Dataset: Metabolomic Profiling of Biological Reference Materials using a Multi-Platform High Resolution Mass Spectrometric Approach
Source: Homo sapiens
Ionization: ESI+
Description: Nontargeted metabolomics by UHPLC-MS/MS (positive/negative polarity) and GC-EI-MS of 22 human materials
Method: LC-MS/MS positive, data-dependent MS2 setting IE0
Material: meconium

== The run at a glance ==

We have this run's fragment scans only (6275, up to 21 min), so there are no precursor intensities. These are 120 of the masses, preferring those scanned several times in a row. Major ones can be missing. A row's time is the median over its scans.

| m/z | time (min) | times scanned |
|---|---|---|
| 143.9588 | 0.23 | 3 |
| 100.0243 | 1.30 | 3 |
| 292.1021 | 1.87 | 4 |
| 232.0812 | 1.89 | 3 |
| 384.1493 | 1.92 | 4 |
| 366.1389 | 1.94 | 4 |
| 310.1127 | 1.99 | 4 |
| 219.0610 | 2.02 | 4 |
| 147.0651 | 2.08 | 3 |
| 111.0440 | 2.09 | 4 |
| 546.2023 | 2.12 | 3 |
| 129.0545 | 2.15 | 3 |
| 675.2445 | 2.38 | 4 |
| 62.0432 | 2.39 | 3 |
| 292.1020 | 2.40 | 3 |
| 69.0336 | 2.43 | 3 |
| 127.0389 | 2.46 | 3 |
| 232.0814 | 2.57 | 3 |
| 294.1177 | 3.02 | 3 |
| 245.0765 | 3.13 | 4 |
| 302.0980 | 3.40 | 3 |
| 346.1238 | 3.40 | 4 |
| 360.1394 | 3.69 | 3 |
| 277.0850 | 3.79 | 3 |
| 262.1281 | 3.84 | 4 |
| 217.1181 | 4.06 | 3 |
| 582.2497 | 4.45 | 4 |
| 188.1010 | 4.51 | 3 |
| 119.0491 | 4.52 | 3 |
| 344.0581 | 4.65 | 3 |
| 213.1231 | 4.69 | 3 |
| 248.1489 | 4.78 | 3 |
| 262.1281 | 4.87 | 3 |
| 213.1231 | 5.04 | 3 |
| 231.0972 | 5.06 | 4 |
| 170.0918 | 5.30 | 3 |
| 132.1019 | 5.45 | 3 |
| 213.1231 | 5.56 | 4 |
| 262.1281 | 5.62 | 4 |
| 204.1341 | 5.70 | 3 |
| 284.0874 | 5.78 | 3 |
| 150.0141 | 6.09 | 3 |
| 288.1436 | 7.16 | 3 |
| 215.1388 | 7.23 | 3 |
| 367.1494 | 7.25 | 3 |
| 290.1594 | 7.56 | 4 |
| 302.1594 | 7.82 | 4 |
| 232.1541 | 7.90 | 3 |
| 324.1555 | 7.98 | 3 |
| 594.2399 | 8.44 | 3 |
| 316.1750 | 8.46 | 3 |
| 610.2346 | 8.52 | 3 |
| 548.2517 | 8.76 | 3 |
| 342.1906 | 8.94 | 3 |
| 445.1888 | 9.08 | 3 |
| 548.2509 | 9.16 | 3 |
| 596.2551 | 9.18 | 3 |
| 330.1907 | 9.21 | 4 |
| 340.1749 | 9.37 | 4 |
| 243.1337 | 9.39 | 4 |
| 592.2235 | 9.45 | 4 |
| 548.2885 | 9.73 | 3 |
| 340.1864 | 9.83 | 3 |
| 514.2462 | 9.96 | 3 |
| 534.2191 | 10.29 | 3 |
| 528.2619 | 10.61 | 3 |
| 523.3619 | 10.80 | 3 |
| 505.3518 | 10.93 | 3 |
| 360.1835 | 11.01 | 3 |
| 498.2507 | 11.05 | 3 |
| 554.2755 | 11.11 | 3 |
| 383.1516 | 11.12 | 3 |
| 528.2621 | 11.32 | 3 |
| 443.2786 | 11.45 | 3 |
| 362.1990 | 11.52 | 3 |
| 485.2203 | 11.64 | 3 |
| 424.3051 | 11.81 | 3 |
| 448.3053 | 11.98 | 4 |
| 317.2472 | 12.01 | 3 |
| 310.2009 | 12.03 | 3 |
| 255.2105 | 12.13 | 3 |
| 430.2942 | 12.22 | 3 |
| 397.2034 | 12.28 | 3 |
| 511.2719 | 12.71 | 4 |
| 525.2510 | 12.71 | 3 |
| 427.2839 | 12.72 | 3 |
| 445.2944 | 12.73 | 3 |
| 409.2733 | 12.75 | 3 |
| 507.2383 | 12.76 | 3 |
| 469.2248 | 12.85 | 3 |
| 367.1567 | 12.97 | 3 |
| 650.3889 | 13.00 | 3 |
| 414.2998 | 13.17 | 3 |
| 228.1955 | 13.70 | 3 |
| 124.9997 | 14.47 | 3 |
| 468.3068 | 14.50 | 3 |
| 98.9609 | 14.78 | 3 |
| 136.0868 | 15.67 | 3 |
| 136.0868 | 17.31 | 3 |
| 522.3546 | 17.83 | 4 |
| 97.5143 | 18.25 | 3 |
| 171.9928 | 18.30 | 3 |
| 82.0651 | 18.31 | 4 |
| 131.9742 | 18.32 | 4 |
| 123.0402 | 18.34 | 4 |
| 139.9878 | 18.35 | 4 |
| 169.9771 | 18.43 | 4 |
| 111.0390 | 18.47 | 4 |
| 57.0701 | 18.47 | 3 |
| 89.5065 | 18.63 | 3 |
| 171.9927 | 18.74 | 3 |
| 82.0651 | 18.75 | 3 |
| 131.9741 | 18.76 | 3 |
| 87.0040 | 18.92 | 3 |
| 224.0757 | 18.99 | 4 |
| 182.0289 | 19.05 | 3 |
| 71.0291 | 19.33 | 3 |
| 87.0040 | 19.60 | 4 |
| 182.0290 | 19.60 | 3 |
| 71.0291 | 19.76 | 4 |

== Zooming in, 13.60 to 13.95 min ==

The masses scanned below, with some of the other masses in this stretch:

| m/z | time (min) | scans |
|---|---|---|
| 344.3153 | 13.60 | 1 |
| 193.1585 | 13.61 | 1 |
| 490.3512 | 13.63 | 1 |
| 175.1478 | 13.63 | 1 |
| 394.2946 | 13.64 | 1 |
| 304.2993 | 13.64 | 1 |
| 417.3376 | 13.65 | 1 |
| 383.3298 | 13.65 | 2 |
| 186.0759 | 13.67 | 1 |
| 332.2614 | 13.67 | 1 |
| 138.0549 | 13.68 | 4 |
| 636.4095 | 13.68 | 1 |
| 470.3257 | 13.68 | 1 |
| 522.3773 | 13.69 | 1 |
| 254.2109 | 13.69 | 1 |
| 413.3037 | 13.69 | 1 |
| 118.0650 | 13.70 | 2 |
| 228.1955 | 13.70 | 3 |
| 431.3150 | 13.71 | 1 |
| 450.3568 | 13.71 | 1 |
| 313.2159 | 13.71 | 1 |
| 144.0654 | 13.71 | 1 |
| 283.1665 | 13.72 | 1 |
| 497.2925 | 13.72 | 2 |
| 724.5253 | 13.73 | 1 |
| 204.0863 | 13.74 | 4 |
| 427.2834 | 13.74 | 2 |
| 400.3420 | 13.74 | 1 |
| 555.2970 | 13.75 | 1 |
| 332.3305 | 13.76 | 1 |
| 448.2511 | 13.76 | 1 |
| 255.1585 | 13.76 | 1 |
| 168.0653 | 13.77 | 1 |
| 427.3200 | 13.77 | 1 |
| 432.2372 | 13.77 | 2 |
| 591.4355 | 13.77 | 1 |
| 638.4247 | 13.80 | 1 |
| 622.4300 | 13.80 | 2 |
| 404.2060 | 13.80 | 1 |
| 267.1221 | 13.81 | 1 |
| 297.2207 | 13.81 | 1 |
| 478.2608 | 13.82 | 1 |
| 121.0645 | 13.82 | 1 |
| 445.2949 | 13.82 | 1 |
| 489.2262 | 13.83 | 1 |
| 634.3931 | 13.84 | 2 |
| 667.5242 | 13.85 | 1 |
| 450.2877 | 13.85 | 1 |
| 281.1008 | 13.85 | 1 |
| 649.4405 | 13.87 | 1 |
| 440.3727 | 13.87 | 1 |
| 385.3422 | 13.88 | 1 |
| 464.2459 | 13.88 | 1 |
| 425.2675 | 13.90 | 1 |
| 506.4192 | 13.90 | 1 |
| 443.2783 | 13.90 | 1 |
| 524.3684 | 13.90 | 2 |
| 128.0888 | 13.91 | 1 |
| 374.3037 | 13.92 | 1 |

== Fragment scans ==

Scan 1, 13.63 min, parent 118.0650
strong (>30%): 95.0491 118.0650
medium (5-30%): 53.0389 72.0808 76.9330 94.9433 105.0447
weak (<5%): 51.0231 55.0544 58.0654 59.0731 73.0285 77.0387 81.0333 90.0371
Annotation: Composition C8H8N+; not identified further.

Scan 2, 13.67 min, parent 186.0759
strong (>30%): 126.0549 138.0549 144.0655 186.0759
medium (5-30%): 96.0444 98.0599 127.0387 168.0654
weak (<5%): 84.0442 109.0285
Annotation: Composition C8H12NO4+; not identified further. Likely class: Organooxygen compounds.
Fragment ions:
- 96.0444 C5H6NO+
- 98.0599 C5H8NO+
- 126.0549 C6H8NO2+
- 127.0387 C6H7O3+
- 138.0549 C7H8NO2+
- 144.0655 C6H10NO3+
- 168.0654 C8H10NO3+
- 186.0759 C8H12NO4+ precursor

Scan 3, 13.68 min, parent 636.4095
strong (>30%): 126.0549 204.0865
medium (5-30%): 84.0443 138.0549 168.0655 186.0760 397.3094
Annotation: Tentative composition C35H58NO9+. Another ion of the same compound would help confirm this.
Fragment ions:
- 84.0443 C4H6NO+
- 126.0549 C6H8NO2+
- 138.0549 C7H8NO2+
- 168.0655 C8H10NO3+
- 186.0760 C8H12NO4+
- 204.0865 C8H14NO5+
- 397.3094 C27H41O2+

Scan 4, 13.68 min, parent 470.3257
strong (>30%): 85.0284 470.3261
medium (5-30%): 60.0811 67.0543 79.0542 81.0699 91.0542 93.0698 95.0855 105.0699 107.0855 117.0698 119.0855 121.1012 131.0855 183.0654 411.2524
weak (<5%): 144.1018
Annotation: Composition C29H44NO4+; not identified further. Likely class: Fatty Acyls.
Fragment ions:
- 60.0811 C3H10N+
- 67.0543 C5H7+
- 79.0542 C6H7+
- 81.0699 C6H9+
- 85.0284 C4H5O2+
- 91.0542 C7H7+
- 93.0698 C7H9+
- 95.0855 C7H11+
- 105.0699 C8H9+
- 107.0855 C8H11+
- 117.0698 C9H9+
- 119.0855 C9H11+
- 121.1012 C9H13+
- 131.0855 C10H11+
- 144.1018 C7H14NO2+
- 183.0654 C9H11O4+
- 411.2524 C26H35O4+
- 470.3261 C29H44NO4+ precursor

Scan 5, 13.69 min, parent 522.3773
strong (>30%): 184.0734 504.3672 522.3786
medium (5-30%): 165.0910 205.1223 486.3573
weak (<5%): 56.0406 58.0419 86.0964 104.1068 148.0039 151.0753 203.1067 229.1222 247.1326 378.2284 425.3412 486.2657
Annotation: Precursor loses H2O to 504.3672, 2 H2O to 486.3573. By mass alone: 104.1068 C5H14NO+.

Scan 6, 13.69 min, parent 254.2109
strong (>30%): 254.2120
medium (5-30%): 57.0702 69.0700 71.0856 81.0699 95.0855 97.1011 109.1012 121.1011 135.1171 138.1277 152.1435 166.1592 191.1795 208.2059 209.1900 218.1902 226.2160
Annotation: Composition C15H28NO2+; not identified further.
Fragment ions:
- 57.0702 C4H9+
- 69.0700 C5H9+
- 71.0856 C5H11+
- 81.0699 C6H9+
- 95.0855 C7H11+
- 97.1011 C7H13+
- 109.1012 C8H13+
- 121.1011 C9H13+
- 135.1171 C10H15+
- 138.1277 C9H16N+
- 152.1435 C10H18N+
- 166.1592 C11H20N+
- 191.1795 C14H23+
- 208.2059 C14H26N+
- 209.1900 C14H25O+
- 218.1902 C15H24N+
- 226.2160 C14H28NO+
- 254.2120 C15H28NO2+ precursor

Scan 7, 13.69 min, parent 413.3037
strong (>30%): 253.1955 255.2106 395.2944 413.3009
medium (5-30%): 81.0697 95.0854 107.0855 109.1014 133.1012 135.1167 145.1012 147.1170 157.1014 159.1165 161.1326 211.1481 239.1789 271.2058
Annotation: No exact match. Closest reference: 9-acetyl-17-hydroxy-10,14-dimethyl-20-oxahexacyclo[11.9.0.0<2,10>.0<4,9>.0<14, 19>.0<19,21>]docosane, CC(=O)C12CCCCC1CC1C3CC4OC45CC(O)CCC5(C)C3CCC12C ([M+H]+ 387.2894), shifted by +26.0157 (+C2H2). That gives C27H40O3 ([M+H]+). The formula is firmer than the structure.
Fragment ions:
- 81.0697 C6H9+
- 95.0854 C7H11+
- 107.0855 C8H11+
- 109.1014 C8H13+
- 133.1012 C10H13+
- 135.1167 C10H15+
- 145.1012 C11H13+
- 147.1170 C11H15+
- 157.1014 C12H13+
- 159.1165 C12H15+
- 161.1326 C12H17+
- 211.1481 C16H19+
- 239.1789 C18H23+
- 253.1955 C19H25+
- 395.2944 C27H39O2+
- 413.3009 C27H41O3+ precursor

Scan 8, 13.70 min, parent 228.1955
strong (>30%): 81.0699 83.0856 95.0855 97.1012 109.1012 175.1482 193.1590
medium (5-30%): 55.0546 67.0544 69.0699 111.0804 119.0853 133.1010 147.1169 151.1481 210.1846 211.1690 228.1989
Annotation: Composition C13H26NO2+; not identified further. Likely class: Fatty Acyls.
Fragment ions:
- 55.0546 C4H7+
- 67.0544 C5H7+
- 69.0699 C5H9+
- 81.0699 C6H9+
- 83.0856 C6H11+
- 95.0855 C7H11+
- 97.1012 C7H13+
- 109.1012 C8H13+
- 111.0804 C7H11O+
- 119.0853 C9H11+
- 133.1010 C10H13+
- 147.1169 C11H15+
- 151.1481 C11H19+
- 175.1482 C13H19+
- 193.1590 C13H21O+
- 210.1846 C13H24NO+
- 211.1690 C13H23O2+

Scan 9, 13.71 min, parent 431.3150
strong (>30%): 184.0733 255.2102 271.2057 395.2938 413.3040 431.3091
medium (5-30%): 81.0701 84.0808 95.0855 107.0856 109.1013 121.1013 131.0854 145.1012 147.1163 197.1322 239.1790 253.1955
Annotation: Precursor loses H2O to 413.3040, 2 H2O to 395.2938. By mass alone: 147.1163 C11H15+, 145.1012 C11H13+, 131.0854 C10H11+, 121.1013 C9H13+, 109.1013 C8H13+, 107.0856 C8H11+, 95.0855 C7H11+, 84.0808 C5H10N+, 81.0701 C6H9+. Possible markers: 84.0808 (lysine or pipecolate immonium).

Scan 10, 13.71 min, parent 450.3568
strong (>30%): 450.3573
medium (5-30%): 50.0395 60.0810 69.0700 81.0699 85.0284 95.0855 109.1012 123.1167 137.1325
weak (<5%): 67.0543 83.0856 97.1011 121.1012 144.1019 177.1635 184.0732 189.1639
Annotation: acylcarnitine; CAR 20:3; C27H47NO4; [M+H]+.
Fragment ions:
- 60.0810 C3H10N+
- 67.0543 C5H7+
- 69.0700 C5H9+
- 81.0699 C6H9+
- 83.0856 C6H11+
- 85.0284 C4H5O2+
- 95.0855 C7H11+
- 97.1011 C7H13+
- 109.1012 C8H13+
- 121.1012 C9H13+
- 123.1167 C9H15+
- 137.1325 C10H17+
- 144.1019 C7H14NO2+
- 177.1635 C13H21+
- 189.1639 C14H21+
- 450.3573 C27H48NO4+ precursor

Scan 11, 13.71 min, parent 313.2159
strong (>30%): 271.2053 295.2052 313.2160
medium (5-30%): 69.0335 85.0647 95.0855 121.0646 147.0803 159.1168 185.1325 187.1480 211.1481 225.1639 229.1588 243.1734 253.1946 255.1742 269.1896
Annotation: Composition C21H29O2+; not identified further.
Fragment ions:
- 69.0335 C4H5O+
- 85.0647 C5H9O+
- 95.0855 C7H11+
- 121.0646 C8H9O+
- 147.0803 C10H11O+
- 159.1168 C12H15+
- 185.1325 C14H17+
- 187.1480 C14H19+
- 211.1481 C16H19+
- 225.1639 C17H21+
- 229.1588 C16H21O+
- 243.1734 C17H23O+
- 253.1946 C19H25+
- 255.1742 C18H23O+
- 269.1896 C19H25O+
- 271.2053 C19H27O+
- 295.2052 C21H27O+
- 313.2160 C21H29O2+ precursor

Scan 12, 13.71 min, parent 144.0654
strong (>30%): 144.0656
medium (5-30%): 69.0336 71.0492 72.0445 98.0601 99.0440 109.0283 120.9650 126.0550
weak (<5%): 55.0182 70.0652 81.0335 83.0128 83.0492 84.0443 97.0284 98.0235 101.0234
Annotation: Composition C6H10NO3+; not identified further. Possibly formed in the source.
Fragment ions:
- 55.0182 C3H3O+
- 69.0336 C4H5O+
- 70.0652 C4H8N+
- 71.0492 C4H7O+
- 72.0445 C3H6NO+
- 81.0335 C5H5O+
- 83.0128 C4H3O2+
- 83.0492 C5H7O+
- 84.0443 C4H6NO+
- 97.0284 C5H5O2+
- 98.0235 C4H4NO2+
- 98.0601 C5H8NO+
- 99.0440 C5H7O2+
- 101.0234 C4H5O3+
- 109.0283 C6H5O2+
- 126.0550 C6H8NO2+
- 144.0656 C6H10NO3+ precursor

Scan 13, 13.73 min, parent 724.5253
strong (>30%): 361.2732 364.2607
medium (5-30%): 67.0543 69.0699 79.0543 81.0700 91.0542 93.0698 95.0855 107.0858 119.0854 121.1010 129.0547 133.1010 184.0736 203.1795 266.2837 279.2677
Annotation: Composition C41H75NO7P+; not identified further. Likely class: Glycerophospholipids.
Fragment ions:
- 67.0543 C5H7+
- 69.0699 C5H9+
- 79.0543 C6H7+
- 81.0700 C6H9+
- 91.0542 C7H7+
- 93.0698 C7H9+
- 95.0855 C7H11+
- 107.0858 C8H11+
- 119.0854 C9H11+
- 121.1010 C9H13+
- 129.0547 C6H9O3+
- 133.1010 C10H13+
- 184.0736 C5H15NO4P+
- 203.1795 C15H23+
- 266.2837 C18H36N+
- 279.2677 C19H35O+
- 361.2732 C23H37O3+
- 364.2607 C18H39NO4P+

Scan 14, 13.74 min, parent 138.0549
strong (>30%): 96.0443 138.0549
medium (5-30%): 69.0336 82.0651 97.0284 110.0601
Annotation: Composition C7H8NO2+; not identified further.
Fragment ions:
- 69.0336 C4H5O+
- 82.0651 C5H8N+
- 96.0443 C5H6NO+
- 97.0284 C5H5O2+
- 110.0601 C6H8NO+
- 138.0549 C7H8NO2+ precursor

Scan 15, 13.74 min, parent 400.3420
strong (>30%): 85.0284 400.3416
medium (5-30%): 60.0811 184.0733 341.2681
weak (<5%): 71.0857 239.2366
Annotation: Composition C23H46NO4+; not identified further. Likely class: Fatty Acyls.
Fragment ions:
- 60.0811 C3H10N+
- 85.0284 C4H5O2+
- 239.2366 C16H31O+
- 341.2681 C20H37O4+
- 400.3416 C23H46NO4+ precursor

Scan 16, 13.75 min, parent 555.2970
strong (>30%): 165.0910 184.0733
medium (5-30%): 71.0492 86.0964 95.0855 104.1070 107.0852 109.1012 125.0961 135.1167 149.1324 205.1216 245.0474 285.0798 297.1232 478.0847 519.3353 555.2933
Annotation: By mass alone: 149.1324 C11H17+, 135.1167 C10H15+, 125.0961 C8H13O+, 109.1012 C8H13+, 107.0852 C8H11+, 104.1070 C5H14NO+, 95.0855 C7H11+, 86.0964 C5H12N+, 71.0492 C4H7O+. Possible markers: 104.1070 (choline).

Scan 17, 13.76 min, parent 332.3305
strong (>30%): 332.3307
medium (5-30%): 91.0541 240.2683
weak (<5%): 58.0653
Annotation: [M]+ of C23H42N: Benzyl-dimethyl-tetradecylammonium, CCCCCCCCCCCCCC[N+](C)(C)Cc1ccccc1, or an isomer much like it. Likely class: Benzene and substituted derivatives.
Fragment ions:
- 58.0653 C3H8N+
- 91.0541 C7H7+
- 240.2683 C16H34N+
- 332.3307 C23H42N+ precursor

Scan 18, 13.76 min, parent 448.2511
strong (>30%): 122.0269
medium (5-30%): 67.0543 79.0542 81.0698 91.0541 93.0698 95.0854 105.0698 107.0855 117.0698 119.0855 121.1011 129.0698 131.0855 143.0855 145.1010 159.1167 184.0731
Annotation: Tentative composition C25H38NO4S+.
Fragment ions:
- 67.0543 C5H7+
- 79.0542 C6H7+
- 81.0698 C6H9+
- 91.0541 C7H7+
- 93.0698 C7H9+
- 95.0854 C7H11+
- 105.0698 C8H9+
- 107.0855 C8H11+
- 117.0698 C9H9+
- 119.0855 C9H11+
- 121.1011 C9H13+
- 122.0269 C3H8NO2S+
- 129.0698 C10H9+
- 131.0855 C10H11+
- 143.0855 C11H11+
- 145.1010 C11H13+
- 159.1167 C12H15+

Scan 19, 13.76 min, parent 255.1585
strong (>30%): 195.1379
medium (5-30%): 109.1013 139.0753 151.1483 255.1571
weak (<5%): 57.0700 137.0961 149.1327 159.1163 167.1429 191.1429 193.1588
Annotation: Composition C14H23O4+; not identified further.
Fragment ions:
- 57.0700 C4H9+
- 109.1013 C8H13+
- 137.0961 C9H13O+
- 139.0753 C8H11O2+
- 149.1327 C11H17+
- 151.1483 C11H19+
- 193.1588 C13H21O+
- 195.1379 C12H19O2+
- 255.1571 C14H23O4+ precursor

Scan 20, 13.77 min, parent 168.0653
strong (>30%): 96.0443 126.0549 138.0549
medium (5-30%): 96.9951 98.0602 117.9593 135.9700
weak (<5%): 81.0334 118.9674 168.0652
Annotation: Composition C8H10NO3+; not identified further. Possibly formed in the source.
Fragment ions:
- 96.0443 C5H6NO+
- 98.0602 C5H8NO+
- 126.0549 C6H8NO2+
- 138.0549 C7H8NO2+
- 168.0652 C8H10NO3+ precursor

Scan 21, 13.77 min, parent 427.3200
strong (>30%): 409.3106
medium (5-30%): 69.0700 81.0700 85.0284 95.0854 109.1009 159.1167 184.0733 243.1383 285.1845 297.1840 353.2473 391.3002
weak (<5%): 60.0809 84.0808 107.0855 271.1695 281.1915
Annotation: Tentative composition C28H43O3+.
Fragment ions:
- 69.0700 C5H9+
- 81.0700 C6H9+
- 85.0284 C4H5O2+
- 95.0854 C7H11+
- 107.0855 C8H11+
- 109.1009 C8H13+
- 159.1167 C12H15+
- 243.1383 C16H19O2+
- 271.1695 C18H23O2+
- 285.1845 C19H25O2+
- 297.1840 C20H25O2+
- 353.2473 C24H33O2+
- 391.3002 C28H39O+
- 409.3106 C28H41O2+

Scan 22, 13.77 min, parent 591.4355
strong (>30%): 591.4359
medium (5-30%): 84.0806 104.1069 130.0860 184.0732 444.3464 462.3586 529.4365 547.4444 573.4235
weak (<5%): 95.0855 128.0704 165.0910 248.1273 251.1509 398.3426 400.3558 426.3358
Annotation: By mass alone: 130.0860 C6H12NO2+, 128.0704 C6H10NO2+, 104.1069 C5H14NO+, 95.0855 C7H11+, 84.0806 C5H10N+. Possible markers: 104.1069 (choline), 84.0806 (lysine or pipecolate immonium).

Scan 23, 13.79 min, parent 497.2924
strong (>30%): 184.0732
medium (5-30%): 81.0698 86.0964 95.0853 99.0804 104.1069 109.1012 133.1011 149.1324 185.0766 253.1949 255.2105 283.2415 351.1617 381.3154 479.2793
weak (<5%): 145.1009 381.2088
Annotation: By mass alone: 149.1324 C11H17+, 133.1011 C10H13+, 109.1012 C8H13+, 104.1069 C5H14NO+, 99.0804 C6H11O+, 95.0853 C7H11+, 86.0964 C5H12N+, 81.0698 C6H9+. Possible markers: 104.1069 (choline).

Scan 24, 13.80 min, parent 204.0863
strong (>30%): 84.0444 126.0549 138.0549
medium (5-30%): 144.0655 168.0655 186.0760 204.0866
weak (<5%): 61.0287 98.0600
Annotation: Composition C8H14NO5+; not identified further. Likely class: Organooxygen compounds.
Fragment ions:
- 84.0444 C4H6NO+
- 98.0600 C5H8NO+
- 126.0549 C6H8NO2+
- 138.0549 C7H8NO2+
- 144.0655 C6H10NO3+
- 168.0655 C8H10NO3+
- 186.0760 C8H12NO4+
- 204.0866 C8H14NO5+ precursor

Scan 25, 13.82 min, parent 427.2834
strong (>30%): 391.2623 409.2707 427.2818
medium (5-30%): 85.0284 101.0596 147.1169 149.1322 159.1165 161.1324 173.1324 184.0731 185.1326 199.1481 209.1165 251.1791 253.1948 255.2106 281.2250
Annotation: Tentative composition C27H39O4+.
Fragment ions:
- 85.0284 C4H5O2+
- 101.0596 C5H9O2+
- 147.1169 C11H15+
- 149.1322 C11H17+
- 159.1165 C12H15+
- 161.1324 C12H17+
- 173.1324 C13H17+
- 185.1326 C14H17+
- 199.1481 C15H19+
- 209.1165 C12H17O3+
- 251.1791 C19H23+
- 253.1948 C19H25+
- 255.2106 C19H27+
- 391.2623 C27H35O2+
- 427.2818 C27H39O4+ precursor

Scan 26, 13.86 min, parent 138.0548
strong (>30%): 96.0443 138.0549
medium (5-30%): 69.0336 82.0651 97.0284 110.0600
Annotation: Composition C7H8NO2+; not identified further. Possibly formed in the source.
Fragment ions:
- 69.0336 C4H5O+
- 82.0651 C5H8N+
- 96.0443 C5H6NO+
- 97.0284 C5H5O2+
- 110.0600 C6H8NO+
- 138.0549 C7H8NO2+ precursor

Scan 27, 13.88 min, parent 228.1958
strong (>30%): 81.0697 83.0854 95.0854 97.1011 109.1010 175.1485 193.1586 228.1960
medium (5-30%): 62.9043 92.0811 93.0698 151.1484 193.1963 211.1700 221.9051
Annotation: Composition C13H26NO2+; not identified further.
Fragment ions:
- 81.0697 C6H9+
- 83.0854 C6H11+
- 93.0698 C7H9+
- 95.0854 C7H11+
- 97.1011 C7H13+
- 109.1010 C8H13+
- 151.1484 C11H19+
- 175.1485 C13H19+
- 193.1586 C13H21O+
- 211.1700 C13H23O2+
- 228.1960 C13H26NO2+ precursor

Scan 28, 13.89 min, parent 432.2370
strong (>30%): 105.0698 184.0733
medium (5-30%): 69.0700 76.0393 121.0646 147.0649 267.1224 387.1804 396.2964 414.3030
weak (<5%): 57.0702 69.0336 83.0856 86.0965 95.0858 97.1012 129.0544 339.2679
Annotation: Formula candidates: C24H34NO6+, score 0.61. If C24H34NO6+: fragment formulas: 387.1804 C22H27O6+, 267.1224 C14H19O5+, 147.0649 C6H11O4+, 129.0544 C6H9O3+, 121.0646 C8H9O+, 105.0698 C8H9+, 69.0700 C5H9+, 69.0336 C4H5O+.

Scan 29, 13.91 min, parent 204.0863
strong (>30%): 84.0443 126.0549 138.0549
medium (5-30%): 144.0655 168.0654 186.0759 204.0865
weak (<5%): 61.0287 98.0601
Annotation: Composition C8H14NO5+; not identified further. Likely class: Organooxygen compounds.
Fragment ions:
- 84.0443 C4H6NO+
- 98.0601 C5H8NO+
- 126.0549 C6H8NO2+
- 138.0549 C7H8NO2+
- 144.0655 C6H10NO3+
- 168.0654 C8H10NO3+
- 186.0759 C8H12NO4+
- 204.0865 C8H14NO5+ precursor

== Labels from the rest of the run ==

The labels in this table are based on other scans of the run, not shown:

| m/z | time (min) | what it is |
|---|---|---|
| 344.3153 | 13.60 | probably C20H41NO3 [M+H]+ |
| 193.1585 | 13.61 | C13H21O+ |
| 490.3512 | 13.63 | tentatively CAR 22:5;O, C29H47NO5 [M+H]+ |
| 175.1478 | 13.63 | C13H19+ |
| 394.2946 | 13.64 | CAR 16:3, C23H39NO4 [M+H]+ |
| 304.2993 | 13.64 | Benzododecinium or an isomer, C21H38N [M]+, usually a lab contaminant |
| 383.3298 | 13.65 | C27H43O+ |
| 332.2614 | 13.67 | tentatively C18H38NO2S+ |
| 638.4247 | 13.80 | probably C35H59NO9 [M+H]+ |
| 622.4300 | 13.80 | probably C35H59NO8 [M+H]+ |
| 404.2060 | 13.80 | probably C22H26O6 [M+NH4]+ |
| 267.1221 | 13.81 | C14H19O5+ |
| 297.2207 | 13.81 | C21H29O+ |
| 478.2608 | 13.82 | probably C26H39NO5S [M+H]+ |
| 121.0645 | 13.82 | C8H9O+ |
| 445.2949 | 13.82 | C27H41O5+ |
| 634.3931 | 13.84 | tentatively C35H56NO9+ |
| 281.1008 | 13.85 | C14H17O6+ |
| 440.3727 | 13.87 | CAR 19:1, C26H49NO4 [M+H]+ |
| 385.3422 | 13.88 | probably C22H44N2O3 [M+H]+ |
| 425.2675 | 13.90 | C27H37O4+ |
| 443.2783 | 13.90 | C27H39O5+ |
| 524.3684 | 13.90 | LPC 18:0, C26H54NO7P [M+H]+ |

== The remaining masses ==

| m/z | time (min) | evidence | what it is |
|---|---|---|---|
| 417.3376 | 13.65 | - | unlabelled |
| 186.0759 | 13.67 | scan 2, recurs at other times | C8H12NO4+ (perhaps background, or a peak's tail) |
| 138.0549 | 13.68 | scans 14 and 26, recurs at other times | C7H8NO2+ (perhaps background, or a peak's tail) |
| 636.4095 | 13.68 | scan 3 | tentatively C35H58NO9+ |
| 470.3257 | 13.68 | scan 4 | C29H44NO4+ |
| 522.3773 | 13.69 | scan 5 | unlabelled |
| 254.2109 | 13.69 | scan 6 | C15H28NO2+ |
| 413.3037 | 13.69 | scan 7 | probably C27H40O3 [M+H]+ |
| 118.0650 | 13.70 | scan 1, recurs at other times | probably C8H8N+ (perhaps background, or a peak's tail) |
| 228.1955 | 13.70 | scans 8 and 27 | C13H26NO2+ |
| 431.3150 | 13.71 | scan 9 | unlabelled |
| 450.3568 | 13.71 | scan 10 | CAR 20:3, C27H47NO4 [M+H]+ |
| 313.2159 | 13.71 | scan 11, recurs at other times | C21H29O2+ (perhaps background, or a peak's tail) |
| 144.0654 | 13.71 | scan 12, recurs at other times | C6H10NO3+ (perhaps background, or a peak's tail) |
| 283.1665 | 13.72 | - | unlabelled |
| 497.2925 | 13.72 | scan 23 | unlabelled |
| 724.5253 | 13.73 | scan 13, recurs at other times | C41H75NO7P+ (perhaps background, or a peak's tail) |
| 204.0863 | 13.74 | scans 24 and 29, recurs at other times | C8H14NO5+ (perhaps background, or a peak's tail) |
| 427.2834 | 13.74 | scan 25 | tentatively C27H39O4+ |
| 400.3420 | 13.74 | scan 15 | C23H46NO4+ |
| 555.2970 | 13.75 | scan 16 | unlabelled |
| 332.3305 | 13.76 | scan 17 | Benzyl-dimethyl-tetradecylammonium or an isomer, C23H42N [M]+, usually a lab contaminant |
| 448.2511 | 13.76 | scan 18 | tentatively C25H38NO4S+ |
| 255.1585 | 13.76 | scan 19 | C14H23O4+ |
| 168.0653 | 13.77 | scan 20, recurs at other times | C8H10NO3+ (perhaps background, or a peak's tail) |
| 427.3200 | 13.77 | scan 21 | tentatively C28H43O3+ |
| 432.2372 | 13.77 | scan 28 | unlabelled |
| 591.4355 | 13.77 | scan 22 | unlabelled |
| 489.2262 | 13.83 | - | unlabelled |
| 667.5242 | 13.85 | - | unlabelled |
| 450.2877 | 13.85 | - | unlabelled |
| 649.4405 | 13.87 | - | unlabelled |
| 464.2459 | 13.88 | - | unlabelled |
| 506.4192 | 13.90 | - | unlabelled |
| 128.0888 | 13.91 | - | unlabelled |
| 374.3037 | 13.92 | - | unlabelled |